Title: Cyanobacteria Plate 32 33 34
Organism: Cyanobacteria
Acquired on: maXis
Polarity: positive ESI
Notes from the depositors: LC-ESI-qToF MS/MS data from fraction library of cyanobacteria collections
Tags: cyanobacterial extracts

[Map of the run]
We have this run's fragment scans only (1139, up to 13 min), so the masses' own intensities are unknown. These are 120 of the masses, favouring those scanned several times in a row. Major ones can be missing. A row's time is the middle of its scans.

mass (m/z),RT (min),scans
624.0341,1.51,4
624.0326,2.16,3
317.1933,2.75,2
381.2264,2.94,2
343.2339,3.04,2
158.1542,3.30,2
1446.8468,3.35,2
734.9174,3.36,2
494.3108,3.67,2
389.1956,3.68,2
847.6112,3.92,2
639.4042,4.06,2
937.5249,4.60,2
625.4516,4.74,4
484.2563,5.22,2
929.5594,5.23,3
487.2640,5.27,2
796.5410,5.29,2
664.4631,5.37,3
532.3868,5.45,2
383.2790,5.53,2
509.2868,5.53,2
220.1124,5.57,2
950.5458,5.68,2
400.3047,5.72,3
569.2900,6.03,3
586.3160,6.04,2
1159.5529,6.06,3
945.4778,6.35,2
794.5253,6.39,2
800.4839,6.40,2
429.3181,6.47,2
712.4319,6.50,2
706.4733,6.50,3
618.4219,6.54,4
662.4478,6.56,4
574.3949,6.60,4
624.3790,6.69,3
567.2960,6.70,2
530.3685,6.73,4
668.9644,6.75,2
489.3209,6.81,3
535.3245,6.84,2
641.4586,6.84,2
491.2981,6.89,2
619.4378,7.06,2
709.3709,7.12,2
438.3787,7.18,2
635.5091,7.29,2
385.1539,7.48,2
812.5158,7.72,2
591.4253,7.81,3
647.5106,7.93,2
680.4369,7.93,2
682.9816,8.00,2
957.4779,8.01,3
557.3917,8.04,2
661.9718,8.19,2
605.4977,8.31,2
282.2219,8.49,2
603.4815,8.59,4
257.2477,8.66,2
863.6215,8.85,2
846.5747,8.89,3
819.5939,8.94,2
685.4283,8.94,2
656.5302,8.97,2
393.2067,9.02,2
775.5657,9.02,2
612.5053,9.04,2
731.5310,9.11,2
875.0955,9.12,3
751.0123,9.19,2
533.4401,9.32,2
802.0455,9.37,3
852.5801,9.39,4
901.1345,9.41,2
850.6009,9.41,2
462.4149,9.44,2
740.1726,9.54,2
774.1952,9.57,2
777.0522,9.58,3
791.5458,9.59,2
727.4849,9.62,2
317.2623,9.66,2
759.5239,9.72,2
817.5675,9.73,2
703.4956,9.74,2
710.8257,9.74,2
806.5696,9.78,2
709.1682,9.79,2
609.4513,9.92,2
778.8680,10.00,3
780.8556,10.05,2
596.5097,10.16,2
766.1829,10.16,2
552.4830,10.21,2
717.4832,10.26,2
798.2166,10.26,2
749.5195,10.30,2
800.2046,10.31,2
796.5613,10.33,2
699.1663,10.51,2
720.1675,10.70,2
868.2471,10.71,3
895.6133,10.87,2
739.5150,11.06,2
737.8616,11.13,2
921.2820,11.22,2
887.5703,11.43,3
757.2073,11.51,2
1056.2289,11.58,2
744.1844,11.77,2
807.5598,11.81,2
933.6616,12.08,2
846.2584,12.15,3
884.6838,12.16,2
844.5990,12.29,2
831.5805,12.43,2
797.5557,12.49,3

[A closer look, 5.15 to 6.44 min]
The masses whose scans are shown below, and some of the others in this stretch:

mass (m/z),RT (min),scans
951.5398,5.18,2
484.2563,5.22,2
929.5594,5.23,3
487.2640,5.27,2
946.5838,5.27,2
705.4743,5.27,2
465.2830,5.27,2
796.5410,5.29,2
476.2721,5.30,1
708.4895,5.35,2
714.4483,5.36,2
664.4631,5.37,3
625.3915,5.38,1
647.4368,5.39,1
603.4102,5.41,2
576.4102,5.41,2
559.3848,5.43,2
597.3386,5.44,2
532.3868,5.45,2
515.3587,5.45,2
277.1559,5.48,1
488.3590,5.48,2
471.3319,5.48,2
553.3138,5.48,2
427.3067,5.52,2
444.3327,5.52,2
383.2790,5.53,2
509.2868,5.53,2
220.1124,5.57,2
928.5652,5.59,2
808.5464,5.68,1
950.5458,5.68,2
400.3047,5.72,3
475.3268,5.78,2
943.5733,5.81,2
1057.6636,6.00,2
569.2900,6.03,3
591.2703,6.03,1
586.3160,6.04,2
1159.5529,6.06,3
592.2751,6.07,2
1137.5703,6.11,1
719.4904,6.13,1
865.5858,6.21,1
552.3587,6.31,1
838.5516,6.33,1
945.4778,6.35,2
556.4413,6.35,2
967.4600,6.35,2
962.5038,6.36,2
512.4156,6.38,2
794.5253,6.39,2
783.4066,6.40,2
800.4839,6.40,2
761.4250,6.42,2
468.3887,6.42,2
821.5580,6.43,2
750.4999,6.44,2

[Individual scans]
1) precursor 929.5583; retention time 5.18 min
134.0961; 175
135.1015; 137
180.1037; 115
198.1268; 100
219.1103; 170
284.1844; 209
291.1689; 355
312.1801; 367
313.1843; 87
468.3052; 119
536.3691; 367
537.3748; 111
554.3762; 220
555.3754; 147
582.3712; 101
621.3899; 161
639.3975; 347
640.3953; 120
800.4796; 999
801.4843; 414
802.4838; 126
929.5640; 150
Low-mass fragments fit 135.1015 C6H15O3+, 134.0961 C9H12N+. Formula: undetermined. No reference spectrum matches.

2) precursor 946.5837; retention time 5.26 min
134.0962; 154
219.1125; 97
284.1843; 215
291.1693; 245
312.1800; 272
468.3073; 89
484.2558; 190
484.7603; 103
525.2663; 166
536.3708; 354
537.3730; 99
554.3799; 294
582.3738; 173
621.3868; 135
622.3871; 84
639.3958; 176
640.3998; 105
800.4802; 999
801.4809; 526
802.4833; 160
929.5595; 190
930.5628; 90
Losses from the precursor: NH3 to 929.5595. Low-mass fragments fit 134.0962 C9H12N+. Formula: undetermined. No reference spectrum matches.

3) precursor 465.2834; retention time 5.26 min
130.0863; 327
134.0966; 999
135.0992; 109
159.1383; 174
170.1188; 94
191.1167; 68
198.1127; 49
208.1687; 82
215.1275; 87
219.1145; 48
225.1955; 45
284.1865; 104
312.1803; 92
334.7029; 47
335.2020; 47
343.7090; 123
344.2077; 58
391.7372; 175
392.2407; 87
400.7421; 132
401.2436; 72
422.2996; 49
Low-mass fragments fit 159.1383 C9H19O2+, 134.0966 C9H12N+. Formula: undetermined. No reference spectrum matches.

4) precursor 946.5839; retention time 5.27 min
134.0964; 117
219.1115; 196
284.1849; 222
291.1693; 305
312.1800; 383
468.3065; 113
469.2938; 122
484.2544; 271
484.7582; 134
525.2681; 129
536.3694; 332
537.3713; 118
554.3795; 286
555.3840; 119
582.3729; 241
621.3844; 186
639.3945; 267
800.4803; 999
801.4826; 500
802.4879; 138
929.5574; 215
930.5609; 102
Losses from the precursor: NH3 to 929.5574. Low-mass fragments fit 134.0964 C9H12N+. Formula: undetermined. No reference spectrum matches.

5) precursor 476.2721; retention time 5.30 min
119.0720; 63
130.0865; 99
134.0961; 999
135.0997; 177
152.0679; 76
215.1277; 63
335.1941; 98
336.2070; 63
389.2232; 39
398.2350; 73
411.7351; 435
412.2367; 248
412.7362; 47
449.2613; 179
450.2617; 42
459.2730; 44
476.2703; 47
Losses from the precursor: HCN to 449.2613. Low-mass fragments fit 134.0961 C9H12N+. Formula: undetermined. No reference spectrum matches.

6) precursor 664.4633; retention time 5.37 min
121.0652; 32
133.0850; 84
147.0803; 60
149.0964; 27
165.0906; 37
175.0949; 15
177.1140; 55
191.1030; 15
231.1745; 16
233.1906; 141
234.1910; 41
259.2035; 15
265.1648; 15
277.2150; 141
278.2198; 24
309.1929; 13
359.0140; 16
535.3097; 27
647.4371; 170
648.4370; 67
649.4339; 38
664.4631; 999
Ion formula C34H66NO11+; adduct and structure open. Estimated probability 0.99. Class: Benzene and substituted derivatives.
Peaks:
  121.0652 = C8H9O+
  133.0850 = C6H13O3+
  147.0803 = C10H11O+
  149.0964 = C10H13O+
  165.0906 = C10H13O2+
  177.1140 = C11H15NO+•
  231.1745 = C16H23O+
  233.1906 = C16H25O+
  265.1648 = C12H25O6+
  277.2150 = C18H29O2+
  535.3097 = C26H47O11+ (loss of C8H19N)
  647.4371 = C34H63O11+ (loss of NH3)
  664.4631 = C34H66NO11+ (precursor)

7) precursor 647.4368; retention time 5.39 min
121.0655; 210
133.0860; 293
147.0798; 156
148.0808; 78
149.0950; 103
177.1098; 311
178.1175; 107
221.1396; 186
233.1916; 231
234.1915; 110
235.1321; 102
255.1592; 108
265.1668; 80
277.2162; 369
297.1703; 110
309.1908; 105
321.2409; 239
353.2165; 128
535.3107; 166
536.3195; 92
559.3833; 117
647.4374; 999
[M+H]+ of C34H62O11; a weak lead is Oxtoxynol-10, CC(C)(C)CC(C)(C)c1ccc(OCCOCCOCCOCCOCCOCCOCCOCCOCCOCCO)cc1 or something close to it. Estimated probability 0.52.
Candidates for C34H62O11 [M+H]+, with the chance of each:
  Oxtoxynol-10, CC(C)(C)CC(C)(C)c1ccc(OCCOCCOCCOCCOCCOCCOCCOCCOCCOCCO)cc1 (36%)
  CCCCCC(C)(C)c1ccc(OCCOCCOCCOCCOCCOCCOCCOCCOCCOCCO)cc1 (6%)
  CCCCCCCCc1ccc(OCCOCCOCCOCCOCCOCCOCCOCCOCCOCCO)cc1 (3%)
  none of these (55%)
Peaks:
  121.0655 = C8H9O+
  133.0860 = C6H13O3+
  147.0798 = C10H11O+
  149.0950 = C10H13O+
  221.1396 = C10H21O5+
  235.1321 = C14H19O3+
  255.1592 = C14H23O4+
  277.2162 = C18H29O2+
  297.1703 = C16H25O5+
  309.1908 = C14H29O7+
  321.2409 = C20H33O3+
  353.2165 = C16H33O8+
  535.3107 = C26H47O11+ (loss of C8H16)
  559.3833 = C30H55O9+ (loss of C4H8O2)
  647.4374 = C34H63O11+ (precursor)

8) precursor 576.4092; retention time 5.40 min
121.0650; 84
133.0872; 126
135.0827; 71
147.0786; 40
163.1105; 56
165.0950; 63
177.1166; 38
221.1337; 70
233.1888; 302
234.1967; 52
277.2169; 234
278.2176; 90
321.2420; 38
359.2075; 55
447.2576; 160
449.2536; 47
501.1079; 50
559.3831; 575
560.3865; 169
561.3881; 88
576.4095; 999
Likely Anapoe-X-114, CC(C)(C)CC(C)(C)c1ccc(OCCOCCOCCOCCOCCOCCOCCOCCO)cc1 (C30H54O9, [M+NH4]+). Estimated probability 0.73. Class: Benzene and substituted derivatives.
Candidates for C30H54O9 [M+NH4]+, with the chance of each:
  Anapoe-X-114, CC(C)(C)CC(C)(C)c1ccc(OCCOCCOCCOCCOCCOCCOCCOCCO)cc1 (73%)
  CCCCCCCCc1ccc(OCCOCCOCCOCCOCCOCCOCCOCCO)cc1 (4%)
  none of these (23%)
Peaks:
  121.0650 = C8H9O+
  163.1105 = C11H15O+
  221.1337 = C17H17+
  233.1888 = C16H25O+
  277.2169 = C18H29O2+
  359.2075 = C18H31O7+
  447.2576 = C22H39O9+ (loss of C8H19N)
  559.3831 = C30H55O9+ (loss of NH3)
  576.4095 = C30H58NO9+ (precursor)

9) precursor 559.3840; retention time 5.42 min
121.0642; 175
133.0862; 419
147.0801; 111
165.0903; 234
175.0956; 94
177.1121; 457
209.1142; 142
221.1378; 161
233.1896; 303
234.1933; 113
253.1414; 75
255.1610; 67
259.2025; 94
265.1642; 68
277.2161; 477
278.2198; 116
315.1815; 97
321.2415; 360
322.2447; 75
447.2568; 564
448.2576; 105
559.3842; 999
Elutes with scan 8, and the two masses fit one molecule, C30H54O9, as [M+NH4]+ there and [M+H]+ here. That would make the ion C30H55O9+.
Candidates for C30H54O9 [M+H]+, with the chance of each:
  Anapoe-X-114, CC(C)(C)CC(C)(C)c1ccc(OCCOCCOCCOCCOCCOCCOCCOCCO)cc1 (46%)
  none of these (54%)
Peaks:
  121.0642 = C8H9O+
  133.0862 = C6H13O3+
  147.0801 = C10H11O+
  165.0903 = C10H13O2+
  175.0956 = C8H15O4+
  177.1121 = C8H17O4+
  221.1378 = C10H21O5+
  233.1896 = C16H25O+
  265.1642 = C12H25O6+
  277.2161 = C18H29O2+
  315.1815 = C16H27O6+
  321.2415 = C20H33O3+
  447.2568 = C22H39O9+ (loss of C8H16)
  559.3842 = C30H55O9+ (precursor)

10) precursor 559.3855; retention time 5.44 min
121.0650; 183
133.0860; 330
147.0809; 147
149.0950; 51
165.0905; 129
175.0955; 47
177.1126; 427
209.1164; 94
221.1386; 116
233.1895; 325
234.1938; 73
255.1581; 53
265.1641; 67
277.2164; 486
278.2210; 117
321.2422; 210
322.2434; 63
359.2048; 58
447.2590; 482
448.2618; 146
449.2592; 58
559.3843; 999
Elutes with scan 8, and the two masses fit one molecule, C30H54O9, as [M+NH4]+ there and [M+H]+ here. So this ion is probably C30H55O9+.
Candidates for C30H54O9 [M+H]+, with the chance of each:
  Anapoe-X-114, CC(C)(C)CC(C)(C)c1ccc(OCCOCCOCCOCCOCCOCCOCCOCCO)cc1 (46%)
  none of these (54%)
Peaks:
  121.0650 = C8H9O+
  133.0860 = C6H13O3+
  147.0809 = C10H11O+
  149.0950 = C10H13O+
  165.0905 = C10H13O2+
  175.0955 = C8H15O4+
  177.1126 = C8H17O4+
  209.1164 = C12H17O3+
  221.1386 = C10H21O5+
  233.1895 = C16H25O+
  255.1581 = C14H23O4+
  265.1641 = C12H25O6+
  277.2164 = C18H29O2+
  321.2422 = C20H33O3+
  359.2048 = C18H31O7+
  447.2590 = C22H39O9+ (loss of C8H16)
  559.3843 = C30H55O9+ (precursor)

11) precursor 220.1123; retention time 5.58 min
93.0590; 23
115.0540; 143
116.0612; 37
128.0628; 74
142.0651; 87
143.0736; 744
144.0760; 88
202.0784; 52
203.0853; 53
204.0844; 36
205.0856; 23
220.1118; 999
Tentatively N-Phenyl-1-naphthylamine, c1ccc(Nc2cccc3ccccc23)cc1 (C16H13N, [M+H]+). Estimated probability 0.58. Class: Naphthalenes.
Candidates for C16H13N [M+H]+, with the chance of each:
  N-Phenyl-1-naphthylamine, c1ccc(Nc2cccc3ccccc23)cc1 (58%)
  N-Phenyl-2-naphthylamine, c1ccc(Nc2ccc3ccccc3c2)cc1 (28%)
  C1=CC(=CNc2ccc3ccccc3c2)C=C1 (4%)
  none of these (10%)
Peaks:
  115.0540 = C9H7+ (loss of C7H7N)
  142.0651 = C10H8N+ (loss of C6H6)
  143.0736 = C10H9N+•
  203.0853 = C16H11+ (loss of NH3)
  220.1118 = C16H14N+ (precursor)

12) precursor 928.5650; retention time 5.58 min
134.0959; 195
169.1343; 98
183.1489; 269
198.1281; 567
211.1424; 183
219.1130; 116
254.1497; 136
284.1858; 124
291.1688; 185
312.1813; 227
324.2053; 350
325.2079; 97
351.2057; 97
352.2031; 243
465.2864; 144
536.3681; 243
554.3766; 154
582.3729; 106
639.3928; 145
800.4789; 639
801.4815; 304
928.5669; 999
Low-mass fragments fit 169.1343 C9H17N2O+, 134.0959 C9H12N+. Formula: undetermined. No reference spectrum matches.

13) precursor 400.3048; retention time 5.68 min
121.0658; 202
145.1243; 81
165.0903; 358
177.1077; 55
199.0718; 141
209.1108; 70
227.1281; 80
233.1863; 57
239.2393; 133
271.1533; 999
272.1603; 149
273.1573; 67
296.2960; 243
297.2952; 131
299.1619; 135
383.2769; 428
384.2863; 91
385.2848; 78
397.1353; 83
Ion formula C22H42NO5+; adduct and structure open. Estimated probability 1.00. Class: Benzene and substituted derivatives.
Peaks:
  121.0658 = C8H9O+
  165.0903 = C10H13O2+
  227.1281 = C12H19O4+ (loss of C10H23NO)
  271.1533 = C14H23O5+ (loss of C8H19N)
  296.2960 = C19H38NO+ (loss of C3H4O4)
  383.2769 = C22H39O5+ (loss of NH3)

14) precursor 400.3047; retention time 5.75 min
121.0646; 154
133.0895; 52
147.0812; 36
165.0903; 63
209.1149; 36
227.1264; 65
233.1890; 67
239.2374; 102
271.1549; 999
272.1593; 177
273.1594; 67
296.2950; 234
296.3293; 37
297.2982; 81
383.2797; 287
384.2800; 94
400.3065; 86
Ion formula C22H42NO5+; adduct and structure open. Estimated probability 1.00. Class: Benzene and substituted derivatives.
Peaks:
  121.0646 = C8H9O+
  165.0903 = C10H13O2+
  227.1264 = C12H19O4+ (loss of C10H23NO)
  239.2374 = C16H31O+ (loss of C6H11NO4)
  271.1549 = C14H23O5+ (loss of C8H19N)
  296.2950 = C19H38NO+ (loss of C3H4O4)
  383.2797 = C22H39O5+ (loss of NH3)
  400.3065 = C22H42NO5+ (precursor)

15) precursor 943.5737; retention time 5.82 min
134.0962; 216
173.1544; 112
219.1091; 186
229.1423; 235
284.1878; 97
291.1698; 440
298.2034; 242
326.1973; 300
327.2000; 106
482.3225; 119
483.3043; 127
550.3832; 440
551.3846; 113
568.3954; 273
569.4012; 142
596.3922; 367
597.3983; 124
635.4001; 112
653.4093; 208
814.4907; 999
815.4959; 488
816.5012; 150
Low-mass fragments fit 173.1544 C10H21O2+, 134.0962 C9H12N+. Formula: undetermined. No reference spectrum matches.

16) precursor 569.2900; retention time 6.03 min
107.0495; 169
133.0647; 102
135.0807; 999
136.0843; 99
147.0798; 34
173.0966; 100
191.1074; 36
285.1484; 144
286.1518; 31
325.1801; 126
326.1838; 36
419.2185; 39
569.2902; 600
[M+H]+ of C36H40O6; a weak lead is CC(C)(c1ccc(O)cc1)c1ccc(OCC(O)COc2ccc(C(C)(C)c3ccc(OCC4CO4)cc3)cc2)cc1 or something close to it. Estimated probability 0.51. Class: Benzene and substituted derivatives.
Peaks:
  107.0495 = C7H7O+
  133.0647 = C9H9O+
  135.0807 = C9H11O+
  173.0966 = C12H13O+
  285.1484 = C18H21O3+
  325.1801 = C21H25O3+
  569.2902 = C36H41O6+ (precursor)

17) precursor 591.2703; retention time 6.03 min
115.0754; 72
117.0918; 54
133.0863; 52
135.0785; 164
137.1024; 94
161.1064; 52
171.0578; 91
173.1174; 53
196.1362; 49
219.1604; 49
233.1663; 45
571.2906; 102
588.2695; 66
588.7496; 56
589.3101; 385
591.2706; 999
Elutes with scan 16, and the two masses fit one molecule, C36H40O6, as [M+H]+ there and [M+Na]+ here. That would make the ion C36H40NaO6+.

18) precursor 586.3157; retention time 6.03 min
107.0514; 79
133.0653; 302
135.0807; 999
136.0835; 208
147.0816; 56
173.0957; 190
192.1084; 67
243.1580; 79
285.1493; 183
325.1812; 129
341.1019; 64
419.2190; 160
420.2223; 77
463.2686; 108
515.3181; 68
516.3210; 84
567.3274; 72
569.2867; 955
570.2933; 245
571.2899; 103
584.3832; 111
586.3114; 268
Elutes with scan 16, and together they fit one molecule, C36H40O6, as [M+H]+ there and [M+NH4]+ here. That would make the ion C36H44NO6+.
Candidates for C36H40O6 [M+NH4]+, with the chance of each:
  CC(C)(c1ccc(O)cc1)c1ccc(OCC(O)COc2ccc(C(C)(C)c3ccc(OCC4CO4)cc3)cc2)cc1 (34%)
  CC1(C)c2ccc(cc2)OCC(O)COc2ccc(cc2)C(C)(C)c2ccc(cc2)OCC(O)COc2ccc1cc2 (24%)
  none of these (42%)
Peaks:
  133.0653 = C9H9O+
  135.0807 = C9H11O+
  173.0957 = C12H13O+
  243.1580 = C13H23O4+
  285.1493 = C18H21O3+
  325.1812 = C21H25O3+
  341.1019 = C19H17O6+
  419.2190 = C27H31O4+ (loss of C9H13NO2)
  463.2686 = C29H37NO4+•
  515.3181 = C34H43O4+ (loss of C2HNO2)
  569.2867 = C36H41O6+ (loss of NH3)
  586.3114 = C36H44NO6+ (precursor)

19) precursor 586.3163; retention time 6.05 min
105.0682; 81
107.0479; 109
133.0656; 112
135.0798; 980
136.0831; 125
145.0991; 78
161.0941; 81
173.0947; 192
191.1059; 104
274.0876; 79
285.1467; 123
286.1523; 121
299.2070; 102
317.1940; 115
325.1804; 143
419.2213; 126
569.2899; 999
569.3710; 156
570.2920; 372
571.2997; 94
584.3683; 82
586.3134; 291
Comes out with scan 16, and the two masses fit one molecule, C36H40O6, as [M+H]+ there and [M+NH4]+ here. The ion is then C36H44NO6+.
Candidates for C36H40O6 [M+NH4]+, with the chance of each:
  CC(C)(c1ccc(O)cc1)c1ccc(OCC(O)COc2ccc(C(C)(C)c3ccc(OCC4CO4)cc3)cc2)cc1 (34%)
  CC1(C)c2ccc(cc2)OCC(O)COc2ccc(cc2)C(C)(C)c2ccc(cc2)OCC(O)COc2ccc1cc2 (24%)
  none of these (42%)
Peaks:
  133.0656 = C9H9O+
  135.0798 = C9H11O+
  191.1059 = C12H15O2+
  274.0876 = C18H12NO2+
  285.1467 = C18H21O3+
  317.1940 = C16H29O6+
  325.1804 = C21H25O3+
  419.2213 = C27H31O4+ (loss of C9H13NO2)
  569.2899 = C36H41O6+ (loss of NH3)
  586.3134 = C36H44NO6+ (precursor)

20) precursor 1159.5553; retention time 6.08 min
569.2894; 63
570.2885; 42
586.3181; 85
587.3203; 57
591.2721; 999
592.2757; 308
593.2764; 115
Comes out with scan 16, and the two masses fit one molecule, C36H40O6, as [M+H]+ there and [2M+Na]+ here. So this ion is probably C72H80NaO12+.

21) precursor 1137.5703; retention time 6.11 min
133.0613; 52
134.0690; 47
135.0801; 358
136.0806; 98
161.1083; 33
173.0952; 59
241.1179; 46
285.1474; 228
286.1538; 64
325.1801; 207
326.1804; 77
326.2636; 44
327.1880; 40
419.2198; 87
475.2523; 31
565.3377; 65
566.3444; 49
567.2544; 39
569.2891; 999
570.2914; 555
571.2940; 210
Comes out with scan 16, and the two masses fit one molecule, C36H40O6, as [M+H]+ there and [2M+H]+ here. That would make the ion C72H81O12+.

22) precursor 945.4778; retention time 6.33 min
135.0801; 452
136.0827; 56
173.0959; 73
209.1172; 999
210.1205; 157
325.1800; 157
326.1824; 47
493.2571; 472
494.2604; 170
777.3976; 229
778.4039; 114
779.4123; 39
C57H69O12+; most likely C57H68O12 as [M+H]+. No structure assigned. Estimated probability 0.94. Class: Benzene and substituted derivatives.
Candidates for C57H68O12 [M+H]+, with the chance of each:
  CC(C)(c1ccc(OCC(O)CO)cc1)c1ccc(OCC(O)COc2ccc(C(C)(C)c3ccc(OCC(O)COc4ccc(C(C)(C)c5ccc(OCC(O)CO)cc5)cc4)cc3)cc2)cc1 (in silico) (19%)
  CC(C)(c1ccc(O)cc1)c1ccc(OCC(O)COCC(O)COc2ccc(C(C)(C)c3ccc(OCC(O)COc4ccc(C(C)(C)c5ccc(OCC(O)CO)cc5)cc4)cc3)cc2)cc1 (in silico) (3%)
  none of these (78%)
Peaks:
  135.0801 = C9H11O+
  173.0959 = C12H13O+
  209.1172 = C12H17O3+
  325.1800 = C21H25O3+
  493.2571 = C30H37O6+
  777.3976 = C48H57O9+ (loss of C9H12O3)

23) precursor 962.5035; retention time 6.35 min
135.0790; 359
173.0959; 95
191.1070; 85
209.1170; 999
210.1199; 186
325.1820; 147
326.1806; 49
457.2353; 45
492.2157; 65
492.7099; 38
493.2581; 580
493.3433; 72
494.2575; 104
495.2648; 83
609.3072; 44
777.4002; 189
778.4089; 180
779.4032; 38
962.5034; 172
Elutes with scan 22, and the two masses fit one molecule, C57H68O12, as [M+H]+ there and [M+NH4]+ here. So this ion is probably C57H72NO12+.
Peaks:
  173.0959 = C12H13O+
  191.1070 = C12H15O2+
  209.1170 = C12H17O3+
  325.1820 = C24H23N+•
  326.1806 = C13H28NO8+
  457.2353 = C30H33O4+
  492.2157 = C32H30NO4+
  493.2581 = C30H37O6+
  493.3433 = C36H45O+
  494.2575 = C22H40NO11+
  609.3072 = C35H45O9+
  777.4002 = C48H57O9+ (loss of C9H15NO3)
  778.4089 = C48H58O9+•
  962.5034 = C57H72NO12+ (precursor)

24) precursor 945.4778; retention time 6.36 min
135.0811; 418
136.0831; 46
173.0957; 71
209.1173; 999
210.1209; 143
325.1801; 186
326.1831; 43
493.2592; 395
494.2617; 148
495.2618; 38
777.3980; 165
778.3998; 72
C57H69O12+; most likely C57H68O12 as [M+H]+. No structure assigned. Estimated probability 0.94. Class: Benzene and substituted derivatives.
Candidates for C57H68O12 [M+H]+, with the chance of each:
  CC(C)(c1ccc(OCC(O)CO)cc1)c1ccc(OCC(O)COc2ccc(C(C)(C)c3ccc(OCC(O)COc4ccc(C(C)(C)c5ccc(OCC(O)CO)cc5)cc4)cc3)cc2)cc1 (in silico) (19%)
  CC(C)(c1ccc(O)cc1)c1ccc(OCC(O)COCC(O)COc2ccc(C(C)(C)c3ccc(OCC(O)COc4ccc(C(C)(C)c5ccc(OCC(O)CO)cc5)cc4)cc3)cc2)cc1 (in silico) (3%)
  none of these (78%)
Peaks:
  135.0811 = C9H11O+
  173.0957 = C12H13O+
  209.1173 = C12H17O3+
  325.1801 = C21H25O3+
  493.2592 = C30H37O6+
  777.3980 = C48H57O9+ (loss of C9H12O3)

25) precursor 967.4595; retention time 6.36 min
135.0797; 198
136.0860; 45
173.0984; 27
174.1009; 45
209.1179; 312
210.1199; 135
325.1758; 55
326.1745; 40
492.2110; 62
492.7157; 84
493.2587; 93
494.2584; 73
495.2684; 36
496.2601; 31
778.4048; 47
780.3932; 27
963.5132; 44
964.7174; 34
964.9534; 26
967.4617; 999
Elutes with scan 22, and the two masses fit one molecule, C57H68O12, as [M+H]+ there and [M+Na]+ here. So this ion is probably C57H68NaO12+.
Peaks:
  135.0797 = C9H11O+
  209.1179 = C12H17O3+
  325.1758 = C19H26NaO3+
  967.4617 = C57H68NaO12+ (precursor)

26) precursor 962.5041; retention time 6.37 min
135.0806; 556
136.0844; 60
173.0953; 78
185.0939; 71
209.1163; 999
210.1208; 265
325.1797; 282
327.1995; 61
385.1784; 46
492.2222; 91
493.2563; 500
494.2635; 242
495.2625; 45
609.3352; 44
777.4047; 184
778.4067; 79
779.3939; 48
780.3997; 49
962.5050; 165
Elutes with scan 22, and together they fit one molecule, C57H68O12, as [M+H]+ there and [M+NH4]+ here. That would make the ion C57H72NO12+.
Peaks:
  135.0806 = C9H11O+
  173.0953 = C12H13O+
  209.1163 = C12H17O3+
  325.1797 = C21H25O3+
  327.1995 = C14H31O8+
  385.1784 = C26H25O3+
  492.2222 = C25H34NO9+
  493.2563 = C30H37O6+
  609.3352 = C43H45O3+
  777.4047 = C44H59NO11+•
  962.5050 = C57H72NO12+ (precursor)

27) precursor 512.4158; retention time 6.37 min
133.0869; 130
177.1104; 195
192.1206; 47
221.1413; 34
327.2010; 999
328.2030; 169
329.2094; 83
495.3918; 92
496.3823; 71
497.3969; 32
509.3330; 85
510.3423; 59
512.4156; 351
C26H58NO8+; most likely C26H54O8 as [M+NH4]+. No structure assigned. Estimated probability 0.89. Class: Organooxygen compounds. A better scan would help confirm this.
Candidates for C26H54O8 [M+NH4]+, with the chance of each:
  Dodecylheptaglycol, CCCCCCCCCCCCOCCOCCOCCOCCOCCOCCOCCO (31%)
  CCCCCCCCCCC(C)OCCOCCOCCOCCOCCOCCOCCO (in silico) (4%)
  CCCCCCCC(CCCC)OCCOCCOCCOCCOCCOCCOCCO (3%)
  none of these (62%)
Peaks:
  133.0869 = C6H13O3+
  327.2010 = C14H31O8+ (loss of C12H27N)
  495.3918 = C26H55O8+ (loss of NH3)
  496.3823 = C25H54NO8+ (loss of CH4)
  512.4156 = C26H58NO8+ (precursor)

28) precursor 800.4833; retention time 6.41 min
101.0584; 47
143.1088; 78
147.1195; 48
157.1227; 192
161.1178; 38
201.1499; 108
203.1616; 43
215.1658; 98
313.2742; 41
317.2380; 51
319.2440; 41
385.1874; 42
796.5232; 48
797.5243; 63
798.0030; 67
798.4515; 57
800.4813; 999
Low-mass fragments fit 157.1227 C9H17O2+. Formula: undetermined. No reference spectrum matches.

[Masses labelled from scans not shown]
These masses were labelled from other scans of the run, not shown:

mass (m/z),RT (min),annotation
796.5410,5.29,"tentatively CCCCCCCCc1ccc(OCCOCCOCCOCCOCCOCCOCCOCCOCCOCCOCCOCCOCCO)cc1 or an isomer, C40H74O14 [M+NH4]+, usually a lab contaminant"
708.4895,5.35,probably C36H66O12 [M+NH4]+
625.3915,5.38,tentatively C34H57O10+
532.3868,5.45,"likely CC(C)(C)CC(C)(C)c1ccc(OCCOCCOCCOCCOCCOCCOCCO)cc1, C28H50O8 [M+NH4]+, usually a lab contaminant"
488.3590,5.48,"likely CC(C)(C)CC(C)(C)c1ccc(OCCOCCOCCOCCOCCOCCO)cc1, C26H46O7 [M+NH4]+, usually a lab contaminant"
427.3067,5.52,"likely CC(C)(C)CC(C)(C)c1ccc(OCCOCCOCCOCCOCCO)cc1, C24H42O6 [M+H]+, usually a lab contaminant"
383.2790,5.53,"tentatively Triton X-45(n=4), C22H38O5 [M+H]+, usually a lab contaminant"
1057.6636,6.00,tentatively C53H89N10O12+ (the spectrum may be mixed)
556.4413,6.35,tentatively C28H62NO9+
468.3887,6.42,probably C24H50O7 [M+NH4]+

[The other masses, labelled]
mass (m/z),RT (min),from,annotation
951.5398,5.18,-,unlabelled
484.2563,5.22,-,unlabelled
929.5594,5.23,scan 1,unlabelled
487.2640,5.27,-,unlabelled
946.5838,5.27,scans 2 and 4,unlabelled
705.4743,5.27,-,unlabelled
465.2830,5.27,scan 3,unlabelled
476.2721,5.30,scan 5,unlabelled
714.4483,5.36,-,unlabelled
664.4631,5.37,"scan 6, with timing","probably [M+NH4]+ of the molecule that gives 647.4368 (tentatively Oxtoxynol-10 or an isomer), usually a lab contaminant"
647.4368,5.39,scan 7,"tentatively Oxtoxynol-10 or an isomer, C34H62O11 [M+H]+, usually a lab contaminant"
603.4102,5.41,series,"likely an ethoxylated polymer, in a series 44.026 Da apart in neutral mass"
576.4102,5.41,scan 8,"likely Anapoe-X-114, C30H54O9 [M+NH4]+, usually a lab contaminant"
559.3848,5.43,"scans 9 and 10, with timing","probably [M+H]+ of the molecule that gives 576.4102 (likely Anapoe-X-114), usually a lab contaminant"
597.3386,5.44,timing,"probably [M+K]+ of the molecule that gives 576.4102 (likely Anapoe-X-114), usually a lab contaminant"
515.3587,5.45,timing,"probably [M+H]+ of the molecule that gives 532.3868 (C28H50O8), usually a lab contaminant"
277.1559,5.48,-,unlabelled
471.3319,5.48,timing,"probably [M+H]+ of the molecule that gives 488.3590 (C26H46O7), usually a lab contaminant"
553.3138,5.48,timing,"probably [M+K]+ of the molecule that gives 532.3868 (C28H50O8), usually a lab contaminant"
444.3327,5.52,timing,"probably [M+NH4]+ of the molecule that gives 427.3067 (likely CC(C)(C)CC(C)(C)c1ccc(OCCOCCOCCOCCOCCO)cc1), usually a lab contaminant"
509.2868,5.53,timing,"probably [M+K]+ of the molecule that gives 488.3590 (C26H46O7), usually a lab contaminant"
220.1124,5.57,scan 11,"tentatively N-Phenyl-1-naphthylamine, C16H13N [M+H]+, usually a lab contaminant"
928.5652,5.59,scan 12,unlabelled
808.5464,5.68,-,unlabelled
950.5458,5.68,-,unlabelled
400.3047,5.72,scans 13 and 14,"C22H42NO5+, in a PEG-type series, so probably a contaminant"
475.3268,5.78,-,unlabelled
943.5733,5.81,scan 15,unlabelled
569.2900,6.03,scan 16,"tentatively CC(C)(c1ccc(O)cc1)c1ccc(OCC(O)COc2ccc(C(C)(C)c3ccc(OCC4CO4)cc3)cc2)cc1 or an isomer, C36H40O6 [M+H]+, usually a lab contaminant"
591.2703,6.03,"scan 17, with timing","probably [M+Na]+ of the molecule that gives 569.2900 (C36H40O6), usually a lab contaminant"
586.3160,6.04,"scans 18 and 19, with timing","probably [M+NH4]+ of the molecule that gives 569.2900 (C36H40O6), usually a lab contaminant"
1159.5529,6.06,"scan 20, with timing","probably [2M+Na]+ of the molecule that gives 569.2900 (C36H40O6), usually a lab contaminant"
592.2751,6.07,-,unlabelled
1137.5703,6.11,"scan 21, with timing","probably [2M+H]+ of the molecule that gives 569.2900 (C36H40O6), usually a lab contaminant"
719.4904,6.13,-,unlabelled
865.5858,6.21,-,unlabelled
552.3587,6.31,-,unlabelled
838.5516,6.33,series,"likely an ethoxylated polymer, in a series 44.026 Da apart in neutral mass"
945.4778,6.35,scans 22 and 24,probably C57H68O12 [M+H]+
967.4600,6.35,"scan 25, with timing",probably [M+Na]+ of the molecule that gives 945.4778 (C57H68O12)
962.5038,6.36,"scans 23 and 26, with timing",probably [M+NH4]+ of the molecule that gives 945.4778 (C57H68O12)
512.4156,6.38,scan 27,probably C26H54O8 [M+NH4]+
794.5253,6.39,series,"likely an ethoxylated polymer, in a series 44.026 Da apart in neutral mass"
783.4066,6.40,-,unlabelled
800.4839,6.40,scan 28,unlabelled
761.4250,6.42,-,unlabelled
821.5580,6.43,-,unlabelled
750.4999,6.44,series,"likely an ethoxylated polymer, in a series 44.026 Da apart in neutral mass"

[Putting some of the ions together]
- At 5.39 min, 2 masses probably come from one molecule, tentatively Oxtoxynol-10 or an isomer (C34H62O11), usually a lab contaminant: 647.4368 [M+H]+ and 664.4631 [M+NH4]+.
- At 5.41 min, 3 masses probably come from one molecule, likely Anapoe-X-114 (C30H54O9), usually a lab contaminant: 576.4102 [M+NH4]+, 559.3848 [M+H]+ and 597.3386 [M+K]+.
- At 5.45 min, 3 masses probably come from one molecule, likely CC(C)(C)CC(C)(C)c1ccc(OCCOCCOCCOCCOCCOCCOCCO)cc1 (C28H50O8), usually a lab contaminant: 532.3868 [M+NH4]+, 515.3587 [M+H]+ and 553.3138 [M+K]+.
- At 5.48 min, 3 masses probably come from one molecule, likely CC(C)(C)CC(C)(C)c1ccc(OCCOCCOCCOCCOCCOCCO)cc1 (C26H46O7), usually a lab contaminant: 488.3590 [M+NH4]+, 471.3319 [M+H]+ and 509.2868 [M+K]+.
- At 5.52 min, 2 masses probably come from one molecule, likely CC(C)(C)CC(C)(C)c1ccc(OCCOCCOCCOCCOCCO)cc1 (C24H42O6), usually a lab contaminant: 427.3067 [M+H]+ and 444.3327 [M+NH4]+.
- At 6.03 min, 5 masses probably come from one molecule, tentatively CC(C)(c1ccc(O)cc1)c1ccc(OCC(O)COc2ccc(C(C)(C)c3ccc(OCC4CO4)cc3)cc2)cc1 or an isomer (C36H40O6), usually a lab contaminant: 569.2900 [M+H]+, 591.2703 [M+Na]+, 586.3160 [M+NH4]+, 1137.5703 [2M+H]+ and 1159.5529 [2M+Na]+.
- At 6.35 min, 3 masses probably come from one molecule, C57H68O12: 945.4778 [M+H]+, 967.4600 [M+Na]+ and 962.5038 [M+NH4]+.